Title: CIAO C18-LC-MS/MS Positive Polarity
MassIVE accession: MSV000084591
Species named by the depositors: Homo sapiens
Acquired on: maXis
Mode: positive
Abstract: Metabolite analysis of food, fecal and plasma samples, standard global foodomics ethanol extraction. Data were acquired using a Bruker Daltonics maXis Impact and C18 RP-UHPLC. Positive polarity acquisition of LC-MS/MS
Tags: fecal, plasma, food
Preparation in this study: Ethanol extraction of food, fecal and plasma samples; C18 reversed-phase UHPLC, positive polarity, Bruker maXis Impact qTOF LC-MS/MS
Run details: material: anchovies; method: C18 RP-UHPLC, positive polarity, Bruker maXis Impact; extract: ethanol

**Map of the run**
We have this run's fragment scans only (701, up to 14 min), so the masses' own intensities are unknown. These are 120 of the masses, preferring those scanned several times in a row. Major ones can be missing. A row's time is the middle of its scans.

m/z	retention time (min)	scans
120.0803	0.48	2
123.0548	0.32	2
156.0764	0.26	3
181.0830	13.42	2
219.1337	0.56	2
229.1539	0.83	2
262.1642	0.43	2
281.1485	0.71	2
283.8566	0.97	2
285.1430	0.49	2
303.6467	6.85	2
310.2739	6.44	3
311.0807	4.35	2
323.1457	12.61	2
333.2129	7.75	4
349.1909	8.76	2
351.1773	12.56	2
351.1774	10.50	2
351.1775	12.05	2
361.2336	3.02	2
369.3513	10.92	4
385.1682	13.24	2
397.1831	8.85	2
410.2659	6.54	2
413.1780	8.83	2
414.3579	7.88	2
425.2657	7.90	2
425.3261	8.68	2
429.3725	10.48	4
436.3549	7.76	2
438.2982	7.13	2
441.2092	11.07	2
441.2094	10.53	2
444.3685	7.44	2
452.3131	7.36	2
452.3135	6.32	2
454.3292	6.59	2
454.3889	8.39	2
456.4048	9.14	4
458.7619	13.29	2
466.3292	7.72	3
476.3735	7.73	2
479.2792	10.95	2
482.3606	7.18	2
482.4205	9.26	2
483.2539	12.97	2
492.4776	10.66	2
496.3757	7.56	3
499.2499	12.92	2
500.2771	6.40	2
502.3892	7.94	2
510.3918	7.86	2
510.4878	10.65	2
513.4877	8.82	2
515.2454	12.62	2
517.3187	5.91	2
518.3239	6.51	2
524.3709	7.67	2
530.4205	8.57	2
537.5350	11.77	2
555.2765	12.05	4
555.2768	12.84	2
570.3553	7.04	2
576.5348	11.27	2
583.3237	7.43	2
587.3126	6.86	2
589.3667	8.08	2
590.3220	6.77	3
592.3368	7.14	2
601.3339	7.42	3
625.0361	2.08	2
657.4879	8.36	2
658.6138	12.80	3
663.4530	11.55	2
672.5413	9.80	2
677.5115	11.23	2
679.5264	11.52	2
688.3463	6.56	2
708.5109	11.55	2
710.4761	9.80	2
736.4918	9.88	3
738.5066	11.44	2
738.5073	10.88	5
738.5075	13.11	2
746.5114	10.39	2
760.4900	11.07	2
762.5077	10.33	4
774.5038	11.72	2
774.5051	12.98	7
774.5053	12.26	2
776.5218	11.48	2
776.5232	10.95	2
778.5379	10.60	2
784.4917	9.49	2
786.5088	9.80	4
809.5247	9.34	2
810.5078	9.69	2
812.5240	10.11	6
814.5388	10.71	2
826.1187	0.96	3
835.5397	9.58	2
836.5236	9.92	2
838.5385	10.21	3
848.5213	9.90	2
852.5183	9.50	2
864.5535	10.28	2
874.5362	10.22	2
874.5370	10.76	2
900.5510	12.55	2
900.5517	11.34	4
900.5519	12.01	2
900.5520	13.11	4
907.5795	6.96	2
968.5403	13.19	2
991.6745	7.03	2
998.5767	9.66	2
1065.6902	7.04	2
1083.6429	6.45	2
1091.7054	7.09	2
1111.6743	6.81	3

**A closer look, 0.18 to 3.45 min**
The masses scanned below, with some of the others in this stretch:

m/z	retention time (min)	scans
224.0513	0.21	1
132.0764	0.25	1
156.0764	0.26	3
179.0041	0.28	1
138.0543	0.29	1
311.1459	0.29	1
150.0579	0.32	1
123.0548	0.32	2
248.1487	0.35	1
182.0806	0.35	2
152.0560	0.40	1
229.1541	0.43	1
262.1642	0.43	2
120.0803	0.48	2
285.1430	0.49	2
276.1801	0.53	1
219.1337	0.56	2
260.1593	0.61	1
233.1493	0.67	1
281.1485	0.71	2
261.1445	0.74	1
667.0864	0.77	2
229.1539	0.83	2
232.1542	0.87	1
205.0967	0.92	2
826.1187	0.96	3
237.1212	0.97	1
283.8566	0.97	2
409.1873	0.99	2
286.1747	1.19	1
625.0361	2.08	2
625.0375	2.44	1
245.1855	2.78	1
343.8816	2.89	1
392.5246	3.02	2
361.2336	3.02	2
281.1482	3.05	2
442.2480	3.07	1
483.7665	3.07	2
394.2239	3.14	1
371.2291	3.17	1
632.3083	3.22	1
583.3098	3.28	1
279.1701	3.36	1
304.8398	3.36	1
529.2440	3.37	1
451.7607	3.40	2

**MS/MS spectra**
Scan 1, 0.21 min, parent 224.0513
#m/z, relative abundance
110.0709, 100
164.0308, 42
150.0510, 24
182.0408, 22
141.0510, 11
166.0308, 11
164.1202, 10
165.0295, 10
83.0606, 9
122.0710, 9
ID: Losses from the precursor: C2H2O to 182.0408, C2H4O2 to 164.0308, C2H2O3 to 150.0510.

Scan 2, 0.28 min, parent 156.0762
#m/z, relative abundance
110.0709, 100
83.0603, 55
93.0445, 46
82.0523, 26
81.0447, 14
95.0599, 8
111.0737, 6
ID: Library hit: histidine; C6H9N3O2; [M+H]+; NC(Cc1cnc[nH]1)C(=O)O. (Carboxylic acids and derivatives).
Peak formulas, by exact mass: 81.0447 C4H5N2+ from *Cc1cnc[nH]1; 83.0603 C4H7N2+ from *Cc1cnc[nH]1; 93.0445 C5H5N2+ (CH5NO2 lost); 95.0599 C5H7N2+ (CH3NO2 lost); 110.0709 C5H8N3+ histidine immonium

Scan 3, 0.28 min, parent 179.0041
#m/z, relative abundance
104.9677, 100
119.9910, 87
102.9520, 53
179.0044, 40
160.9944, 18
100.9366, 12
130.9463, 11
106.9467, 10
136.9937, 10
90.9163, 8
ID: Reads as inorganic or metal-containing ion.

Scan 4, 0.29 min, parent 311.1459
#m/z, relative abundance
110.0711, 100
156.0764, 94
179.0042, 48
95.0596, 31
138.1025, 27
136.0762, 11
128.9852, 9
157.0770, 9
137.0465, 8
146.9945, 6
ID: Comes out with scan 2, and the two masses fit one molecule, C6H9N3O2, as [M+H]+ there and [2M+H]+ here. [2M+H]+ of C6H9N3O2, probably histidine, NC(Cc1c[nH]cn1)C(=O)O. Class: Carboxylic acids and derivatives. This ion alone may not settle the call.
Peak formulas, by exact mass: 95.0596 C5H7N2+; 110.0711 C5H8N3+ histidine immonium; 136.0762 C8H10NO+ (C4H9N5O3 lost); 138.1025 C7H12N3+ (C5H7N3O4 lost); 156.0764 C6H10N3O2+ (C6H9N3O2 lost)

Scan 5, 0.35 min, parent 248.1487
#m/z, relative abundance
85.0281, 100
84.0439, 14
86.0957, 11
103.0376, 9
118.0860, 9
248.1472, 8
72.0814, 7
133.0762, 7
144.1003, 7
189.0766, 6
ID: acylcarnitine; CAR 4:0;O; C11H21NO5; [M+H]+.
Peak formulas, by exact mass: 72.0814 C4H10N+ (C7H12O5 lost); 84.0439 C4H6NO+ (C7H16O4 lost); 85.0281 C4H5O2+ (C7H17NO3 lost); 86.0957 C5H12N+ (C6H10O5 lost); 118.0860 C5H12NO2+ (C6H10O3 lost); 248.1472 C11H22NO5+ precursor

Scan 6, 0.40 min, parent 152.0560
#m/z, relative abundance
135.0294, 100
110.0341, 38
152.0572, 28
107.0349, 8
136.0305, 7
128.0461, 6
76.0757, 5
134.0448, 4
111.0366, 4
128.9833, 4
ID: [M+H]+ of guanine (C5H5N5O); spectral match. Nc1nc(=O)c2[nH]cnc2[nH]1. Class: Imidazopyrimidines.
Peak formulas, by exact mass: 110.0341 C4H4N3O+ (CH2N2 lost); 134.0448 C5H4N5+ (H2O lost); 135.0294 C5H3N4O+ (NH3 lost); 152.0572 C5H6N5O+ precursor

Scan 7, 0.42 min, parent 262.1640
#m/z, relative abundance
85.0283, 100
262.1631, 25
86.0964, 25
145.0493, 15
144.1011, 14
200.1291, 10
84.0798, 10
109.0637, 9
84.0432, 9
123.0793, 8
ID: CAR 5:0;O, C12H23NO5, [M+H]+; acylcarnitine by its class-specific fragments.
Peak formulas, by exact mass: 84.0432 C4H6NO+ (C8H18O4 lost); 84.0798 C5H10N+ (C7H14O5 lost); 85.0283 C4H5O2+ (C8H19NO3 lost); 86.0964 C5H12N+ (C7H12O5 lost); 109.0637 C7H9O+; 123.0793 C8H11O+; 144.1011 C7H14NO2+ (C5H10O3 lost); 145.0493 C6H9O4+ (C6H15NO lost); 262.1631 C12H24NO5+ precursor

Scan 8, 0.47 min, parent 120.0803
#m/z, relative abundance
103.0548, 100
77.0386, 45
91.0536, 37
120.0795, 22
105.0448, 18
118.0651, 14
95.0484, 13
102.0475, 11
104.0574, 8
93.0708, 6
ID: Composition C8H10N+; not identified further. This scan alone may not settle the call.
Peak formulas, by exact mass: 77.0386 C6H5+ (C2H5N lost); 91.0536 C7H7+ (CH3N lost); 103.0548 C8H7+ (NH3 lost); 120.0795 C8H10N+ precursor

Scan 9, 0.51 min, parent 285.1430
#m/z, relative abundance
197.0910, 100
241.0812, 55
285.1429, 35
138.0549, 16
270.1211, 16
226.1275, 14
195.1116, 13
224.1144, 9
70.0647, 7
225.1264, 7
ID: Tentative: Palythene (C13H20N2O5, [M+H]+), O=C(O)CN=C1CC(O)(CO)CC(NC=CC)=C1OC, or a close isomer. Ambiguous: CCC=NC1=C(OC)C(=NCC(=O)O)CC(O)(CO)C1 fits too.
Peak formulas, by exact mass: 138.0549 C7H8NO2+ (C6H13NO3 lost); 195.1116 C10H15N2O2+ (C3H6O3 lost); 197.0910 C9H13N2O3+ (C4H8O2 lost); 241.0812 C10H13N2O5+ (C3H8 lost); 270.1211 C12H18N2O5+•; 285.1429 C13H21N2O5+ precursor

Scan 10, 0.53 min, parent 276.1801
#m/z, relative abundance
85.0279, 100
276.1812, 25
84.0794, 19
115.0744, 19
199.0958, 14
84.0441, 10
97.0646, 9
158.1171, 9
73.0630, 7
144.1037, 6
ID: Composition C13H26NO5+; not identified further. Class: Fatty Acyls.
Peak formulas, by exact mass: 84.0441 C4H6NO+ (C9H20O4 lost); 85.0279 C4H5O2+ (C9H21NO3 lost); 97.0646 C6H9O+ (C7H17NO4 lost); 115.0744 C6H11O2+ (C7H15NO3 lost); 158.1171 C8H16NO2+ (C5H10O3 lost); 199.0958 C10H15O4+; 276.1812 C13H26NO5+ precursor

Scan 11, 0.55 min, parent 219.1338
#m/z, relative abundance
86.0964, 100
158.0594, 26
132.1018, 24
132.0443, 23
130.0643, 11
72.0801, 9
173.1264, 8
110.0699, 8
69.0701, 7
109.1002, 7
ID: C9H19N2O4+; most likely C9H18N2O4 as [M+H]+. No structure assigned. Class: Carboxylic acids and derivatives. This scan alone may not settle the call.
Peak formulas, by exact mass: 69.0701 C5H9+ (C4H10N2O4 lost); 72.0801 C4H10N+ (C5H9NO4 lost); 86.0964 C5H12N+ (C4H7NO4 lost); 109.1002 C8H13+ (CH6N2O4 lost); 130.0643 C9H8N+; 132.1018 C6H14NO2+ (C3H5NO2 lost)

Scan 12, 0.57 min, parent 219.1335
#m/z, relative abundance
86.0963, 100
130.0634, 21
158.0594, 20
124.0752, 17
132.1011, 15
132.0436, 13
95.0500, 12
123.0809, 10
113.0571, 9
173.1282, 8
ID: C9H19N2O4+; most likely C9H18N2O4 as [M+H]+. No structure assigned. Class: Carboxylic acids and derivatives.
Peak formulas, by exact mass: 86.0963 C5H12N+ (C4H7NO4 lost); 123.0809 C8H11O+; 124.0752 C7H10NO+; 132.1011 C6H14NO2+ (C3H5NO2 lost); 173.1282 C8H17N2O2+ (CH2O2 lost)

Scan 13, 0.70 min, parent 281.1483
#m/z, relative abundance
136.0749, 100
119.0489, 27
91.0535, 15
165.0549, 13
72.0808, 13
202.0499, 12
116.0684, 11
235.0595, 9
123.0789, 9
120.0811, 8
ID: [M+H]+ of C14H20N2O4; probably Tyrosyl-Valine, CC(C)C(NC(=O)C(N)Cc1ccc(O)cc1)C(=O)O or a near isomer. Class: Carboxylic acids and derivatives. This scan alone may not settle the call.
Peak formulas, by exact mass: 72.0808 C4H10N+; 91.0535 C7H7+ (C7H14N2O4 lost); 119.0489 C8H7O+ (C6H14N2O3 lost); 120.0811 C8H10N+ (C6H11NO4 lost); 136.0749 C8H10NO+ (C6H11NO3 lost); 165.0549 C9H9O3+ (C5H12N2O lost)

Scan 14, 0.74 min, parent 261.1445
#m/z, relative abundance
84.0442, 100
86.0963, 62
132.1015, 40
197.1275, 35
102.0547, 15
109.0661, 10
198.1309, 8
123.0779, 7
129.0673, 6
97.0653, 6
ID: C11H21N2O5+; most likely C11H20N2O5 as [M+H]+. No structure assigned. Class: Carboxylic acids and derivatives.
Peak formulas, by exact mass: 84.0442 C4H6NO+ (C7H15NO4 lost); 86.0963 C5H12N+ (C6H9NO5 lost); 97.0653 C6H9O+ (C5H12N2O4 lost); 102.0547 C4H8NO2+ (C7H13NO3 lost); 132.1015 C6H14NO2+ (C5H7NO3 lost); 197.1275 C10H17N2O2+ (CH2O2 + H2O lost)
Ranked candidates for C11H20N2O5 [M+H]+: Glu-Leu, CC(C)CC(NC(=O)C(N)CCC(=O)O)C(=O)O 0.50; glutamylisoleucine, CCC(C)C(NC(=O)C(N)CCC(=O)O)C(=O)O 0.04; not listed 0.46

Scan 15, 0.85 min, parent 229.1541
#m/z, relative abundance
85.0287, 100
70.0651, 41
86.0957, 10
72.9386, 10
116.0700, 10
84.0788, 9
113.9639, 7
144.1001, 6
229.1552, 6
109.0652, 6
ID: Composition C11H21N2O3+; not identified further.
Peak formulas, by exact mass: 70.0651 C4H8N+ (C7H13NO3 lost); 85.0287 C4H5O2+ (C7H16N2O lost); 86.0957 C5H12N+ (C6H9NO3 lost); 109.0652 C7H9O+ (C4H12N2O2 lost); 116.0700 C5H10NO2+ (C6H11NO lost); 229.1552 C11H21N2O3+ precursor

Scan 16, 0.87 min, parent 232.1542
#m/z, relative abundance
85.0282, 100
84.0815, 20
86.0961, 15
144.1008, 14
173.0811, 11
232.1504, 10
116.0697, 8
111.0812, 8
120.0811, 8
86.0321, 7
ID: CAR 4:0, C11H21NO4, [M+H]+; acylcarnitine by its class-specific fragments. The spectrum gives chain length, not branching or attachment site.
Peak formulas, by exact mass: 84.0815 C5H10N+ (C6H12O4 lost); 85.0282 C4H5O2+ (C7H17NO2 lost); 86.0961 C5H12N+ (C6H10O4 lost); 116.0697 C5H10NO2+ (C6H12O2 lost); 120.0811 C8H10N+; 144.1008 C7H14NO2+ (C4H8O2 lost); 173.0811 C8H13O4+ (C3H9N lost)

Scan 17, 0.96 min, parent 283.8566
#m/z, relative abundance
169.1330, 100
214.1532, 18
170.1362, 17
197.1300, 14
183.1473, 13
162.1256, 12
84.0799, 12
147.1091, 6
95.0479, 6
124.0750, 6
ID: No confident match or formula.

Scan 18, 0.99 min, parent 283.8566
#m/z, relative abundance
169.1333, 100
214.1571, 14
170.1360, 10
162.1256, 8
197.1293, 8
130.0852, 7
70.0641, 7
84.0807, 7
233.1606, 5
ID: No confident match or formula.

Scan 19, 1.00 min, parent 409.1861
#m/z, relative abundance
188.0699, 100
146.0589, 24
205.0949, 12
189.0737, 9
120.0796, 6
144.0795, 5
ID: Composition C22H25N4O4+; not identified further.
Peak formulas, by exact mass: 120.0796 C8H10N+; 144.0795 C10H10N+; 146.0589 C9H8NO+; 188.0699 C11H10NO2+

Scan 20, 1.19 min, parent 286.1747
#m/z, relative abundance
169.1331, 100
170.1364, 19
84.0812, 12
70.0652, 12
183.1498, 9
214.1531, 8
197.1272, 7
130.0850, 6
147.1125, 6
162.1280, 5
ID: Low-mass fragments fit 169.1331 C9H17N2O+, 147.1125 C6H15N2O2+, 70.0652 C4H8N+.

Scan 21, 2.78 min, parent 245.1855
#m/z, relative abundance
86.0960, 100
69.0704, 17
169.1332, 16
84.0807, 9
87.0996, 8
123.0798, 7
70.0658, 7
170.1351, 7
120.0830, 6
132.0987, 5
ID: C12H25N2O3+; most likely C12H24N2O3 as [M+H]+. No structure assigned. Class: Carboxylic acids and derivatives.
Peak formulas, by exact mass: 69.0704 C5H9+ (C7H16N2O3 lost); 70.0658 C4H8N+ (C8H17NO3 lost); 84.0807 C5H10N+ (C7H15NO3 lost); 86.0960 C5H12N+ (C7H13NO3 lost); 123.0798 C8H11O+; 169.1332 C9H17N2O+ (C3H8O2 lost)

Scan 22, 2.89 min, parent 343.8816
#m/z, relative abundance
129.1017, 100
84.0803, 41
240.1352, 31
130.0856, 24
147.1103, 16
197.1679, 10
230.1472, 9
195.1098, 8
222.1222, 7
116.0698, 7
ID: Low-mass fragments fit 130.0856 C6H12NO2+, 129.1017 C6H13N2O+, 116.0698 C5H10NO2+, 84.0803 C5H10N+. Possible markers: 84.0803 (lysine or pipecolate immonium).

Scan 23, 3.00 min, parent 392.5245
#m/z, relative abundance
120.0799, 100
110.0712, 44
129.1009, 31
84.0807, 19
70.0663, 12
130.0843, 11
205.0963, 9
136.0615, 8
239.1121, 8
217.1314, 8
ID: Low-mass fragments fit 136.0615 C5H6N5+, 120.0799 C8H10N+, 110.0712 C5H8N3+, 84.0807 C5H10N+. Possible markers: 120.0799 (phenylalanine immonium), 110.0712 (histidine immonium), 84.0807 (lysine or pipecolate immonium).

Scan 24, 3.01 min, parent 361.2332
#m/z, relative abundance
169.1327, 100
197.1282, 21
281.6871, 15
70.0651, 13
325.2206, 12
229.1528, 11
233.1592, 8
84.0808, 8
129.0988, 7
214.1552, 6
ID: Low-mass fragments fit 84.0808 C5H10N+, 70.0651 C4H8N+. Formula candidates: C17H33N2O6+, score 0.18.

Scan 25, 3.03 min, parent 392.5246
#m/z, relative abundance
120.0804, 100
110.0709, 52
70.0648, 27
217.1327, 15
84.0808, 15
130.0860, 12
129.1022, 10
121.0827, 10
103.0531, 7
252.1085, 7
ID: Low-mass fragments fit 130.0860 C6H12NO2+, 129.1022 C6H13N2O+, 120.0804 C8H10N+, 110.0709 C5H8N3+, 84.0808 C5H10N+, 70.0648 C4H8N+. Possible markers: 120.0804 (phenylalanine immonium), 110.0709 (histidine immonium), 70.0648 (proline immonium).

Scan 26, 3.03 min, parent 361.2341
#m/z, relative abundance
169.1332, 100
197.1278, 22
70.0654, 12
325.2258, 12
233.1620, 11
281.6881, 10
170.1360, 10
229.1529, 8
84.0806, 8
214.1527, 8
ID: Low-mass fragments fit 169.1332 C9H17N2O+, 84.0806 C5H10N+, 70.0654 C4H8N+. Formula candidates: C18H29N6O2+, score 0.10.

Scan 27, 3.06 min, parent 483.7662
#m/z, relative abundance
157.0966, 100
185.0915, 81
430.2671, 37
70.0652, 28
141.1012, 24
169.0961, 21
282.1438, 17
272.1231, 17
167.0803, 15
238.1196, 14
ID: Low-mass fragments fit 157.0966 C7H13N2O2+, 70.0652 C4H8N+. Possible markers: 70.0652 (proline immonium).

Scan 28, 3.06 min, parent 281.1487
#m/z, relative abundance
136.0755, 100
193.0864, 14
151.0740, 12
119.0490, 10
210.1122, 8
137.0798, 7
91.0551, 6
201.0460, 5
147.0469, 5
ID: Low-mass fragments fit 136.0755 C8H10NO+. Possible markers: 136.0755 (tyrosine immonium). Formula candidates: C14H21N2O4+, score 0.13. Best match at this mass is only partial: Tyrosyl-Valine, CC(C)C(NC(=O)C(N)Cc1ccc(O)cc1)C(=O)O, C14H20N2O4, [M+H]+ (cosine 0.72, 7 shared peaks).

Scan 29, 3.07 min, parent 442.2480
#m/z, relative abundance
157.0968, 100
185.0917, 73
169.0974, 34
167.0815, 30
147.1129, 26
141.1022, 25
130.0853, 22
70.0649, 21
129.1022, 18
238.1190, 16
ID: Low-mass fragments fit 167.0815 C8H11N2O2+, 157.0968 C7H13N2O2+, 147.1129 C6H15N2O2+, 141.1022 C7H13N2O+, 129.1022 C6H13N2O+, 70.0649 C4H8N+. Possible markers: 70.0649 (proline immonium).

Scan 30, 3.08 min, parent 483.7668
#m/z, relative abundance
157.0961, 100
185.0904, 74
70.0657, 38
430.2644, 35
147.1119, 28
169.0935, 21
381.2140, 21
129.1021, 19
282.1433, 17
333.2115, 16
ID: Low-mass fragments fit 147.1119 C6H15N2O2+, 129.1021 C6H13N2O+.

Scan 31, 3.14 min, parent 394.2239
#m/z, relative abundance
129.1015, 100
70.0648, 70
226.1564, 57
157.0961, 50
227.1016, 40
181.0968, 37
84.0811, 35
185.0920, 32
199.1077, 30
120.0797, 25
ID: Low-mass fragments fit 84.0811 C5H10N+, 70.0648 C4H8N+. Possible markers: 84.0811 (lysine or pipecolate immonium), 70.0648 (proline immonium).

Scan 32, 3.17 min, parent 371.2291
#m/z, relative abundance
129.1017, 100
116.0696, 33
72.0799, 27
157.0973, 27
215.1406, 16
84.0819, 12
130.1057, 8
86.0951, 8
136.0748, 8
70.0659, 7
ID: C17H31N4O5+; most likely C17H30N4O5 as [M+H]+. No structure assigned.
Peak formulas, by exact mass: 72.0799 C4H10N+; 116.0696 C5H10NO2+; 129.1017 C6H13N2O+; 136.0748 C8H10NO+; 157.0973 C7H13N2O2+
Ranked candidates for C17H30N4O5 [M+H]+: CC(C)C(NC(=O)CN)C(=O)NC(C(=O)N1CCCC1C(=O)O)C(C)C (in silico) 0.18; not listed 0.82

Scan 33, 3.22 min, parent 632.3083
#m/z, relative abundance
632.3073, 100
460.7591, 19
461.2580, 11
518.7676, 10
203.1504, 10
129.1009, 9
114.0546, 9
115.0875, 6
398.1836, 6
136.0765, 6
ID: Low-mass fragments fit 114.0546 C5H8NO2+.

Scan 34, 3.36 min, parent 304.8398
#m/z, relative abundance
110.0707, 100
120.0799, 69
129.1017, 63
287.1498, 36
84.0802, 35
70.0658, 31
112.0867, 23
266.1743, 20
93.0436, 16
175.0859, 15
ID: Low-mass fragments fit 84.0802 C5H10N+. Possible markers: 84.0802 (lysine or pipecolate immonium).

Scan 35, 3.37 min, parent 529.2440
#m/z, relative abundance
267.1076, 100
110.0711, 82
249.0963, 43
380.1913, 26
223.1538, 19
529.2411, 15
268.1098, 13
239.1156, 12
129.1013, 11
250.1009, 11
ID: Ion formula probably C22H37N6O7S+.
Peak formulas, by exact mass: 110.0711 C5H8N3+; 129.1013 C6H13N2O+; 249.0963 C10H17O7+; 267.1076 C11H15N4O4+; 380.1913 C17H26N5O5+ (C5H11NO2S lost); 529.2411 C22H37N6O7S+ precursor

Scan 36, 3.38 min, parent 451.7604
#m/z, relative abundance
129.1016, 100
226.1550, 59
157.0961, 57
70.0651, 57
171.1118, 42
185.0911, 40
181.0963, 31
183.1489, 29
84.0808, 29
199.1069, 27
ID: Low-mass fragments fit 129.1016 C6H13N2O+, 84.0808 C5H10N+, 70.0651 C4H8N+. Possible markers: 84.0808 (lysine or pipecolate immonium), 70.0651 (proline immonium).

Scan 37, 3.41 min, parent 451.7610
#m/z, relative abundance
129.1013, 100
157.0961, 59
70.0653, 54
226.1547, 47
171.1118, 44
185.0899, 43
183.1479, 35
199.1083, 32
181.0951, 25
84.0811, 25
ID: Low-mass fragments fit 84.0811 C5H10N+, 70.0653 C4H8N+. Possible markers: 84.0811 (lysine or pipecolate immonium), 70.0653 (proline immonium).

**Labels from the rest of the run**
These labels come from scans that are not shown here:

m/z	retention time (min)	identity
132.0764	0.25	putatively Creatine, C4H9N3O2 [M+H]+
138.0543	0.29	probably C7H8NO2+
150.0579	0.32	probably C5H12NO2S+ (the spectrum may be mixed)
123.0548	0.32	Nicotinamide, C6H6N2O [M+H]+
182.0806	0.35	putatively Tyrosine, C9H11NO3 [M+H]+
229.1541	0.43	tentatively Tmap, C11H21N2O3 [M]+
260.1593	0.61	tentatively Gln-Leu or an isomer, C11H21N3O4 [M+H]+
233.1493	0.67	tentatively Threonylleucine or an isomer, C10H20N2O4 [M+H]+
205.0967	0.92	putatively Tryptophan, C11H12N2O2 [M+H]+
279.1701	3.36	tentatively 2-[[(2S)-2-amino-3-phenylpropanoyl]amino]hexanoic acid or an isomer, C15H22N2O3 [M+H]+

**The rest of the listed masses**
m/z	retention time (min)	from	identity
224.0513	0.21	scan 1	unlabelled
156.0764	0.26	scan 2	putatively histidine, C6H9N3O2 [M+H]+
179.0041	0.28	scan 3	probably an inorganic or metal-containing ion
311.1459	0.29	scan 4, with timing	probably [2M+H]+ of the molecule that gives 156.0764 (putatively histidine)
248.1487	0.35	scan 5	CAR 4:0;O, C11H21NO5 [M+H]+
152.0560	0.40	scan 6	putatively guanine, C5H5N5O [M+H]+
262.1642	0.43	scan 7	CAR 5:0;O, C12H23NO5 [M+H]+
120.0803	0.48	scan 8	probably C8H10N+
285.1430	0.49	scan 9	tentatively Palythene or an isomer, C13H20N2O5 [M+H]+
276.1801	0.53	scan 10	C13H26NO5+
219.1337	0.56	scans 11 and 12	probably C9H18N2O4 [M+H]+
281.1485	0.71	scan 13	likely Tyrosyl-Valine or an isomer, C14H20N2O4 [M+H]+
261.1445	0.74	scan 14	probably C11H20N2O5 [M+H]+
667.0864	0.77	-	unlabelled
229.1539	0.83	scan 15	C11H21N2O3+
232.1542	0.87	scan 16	CAR 4:0, C11H21NO4 [M+H]+
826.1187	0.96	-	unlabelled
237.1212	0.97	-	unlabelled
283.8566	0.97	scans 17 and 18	unlabelled
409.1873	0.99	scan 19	C22H25N4O4+
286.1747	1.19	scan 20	unlabelled
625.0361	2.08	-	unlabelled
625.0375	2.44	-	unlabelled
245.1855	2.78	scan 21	probably C12H24N2O3 [M+H]+
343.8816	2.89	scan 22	unlabelled
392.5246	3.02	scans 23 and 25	unlabelled
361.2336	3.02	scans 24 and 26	unlabelled
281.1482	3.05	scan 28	unlabelled
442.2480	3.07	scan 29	unlabelled
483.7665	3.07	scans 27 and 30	unlabelled
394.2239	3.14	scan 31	unlabelled
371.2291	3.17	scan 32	probably C17H30N4O5 [M+H]+
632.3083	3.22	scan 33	unlabelled
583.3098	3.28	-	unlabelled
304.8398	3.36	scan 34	unlabelled
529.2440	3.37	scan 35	tentatively C22H37N6O7S+
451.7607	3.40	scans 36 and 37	unlabelled

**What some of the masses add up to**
- At 0.26 min, 2 masses probably come from one molecule, putatively histidine (C6H9N3O2): 156.0764 [M+H]+ and 311.1459 [2M+H]+.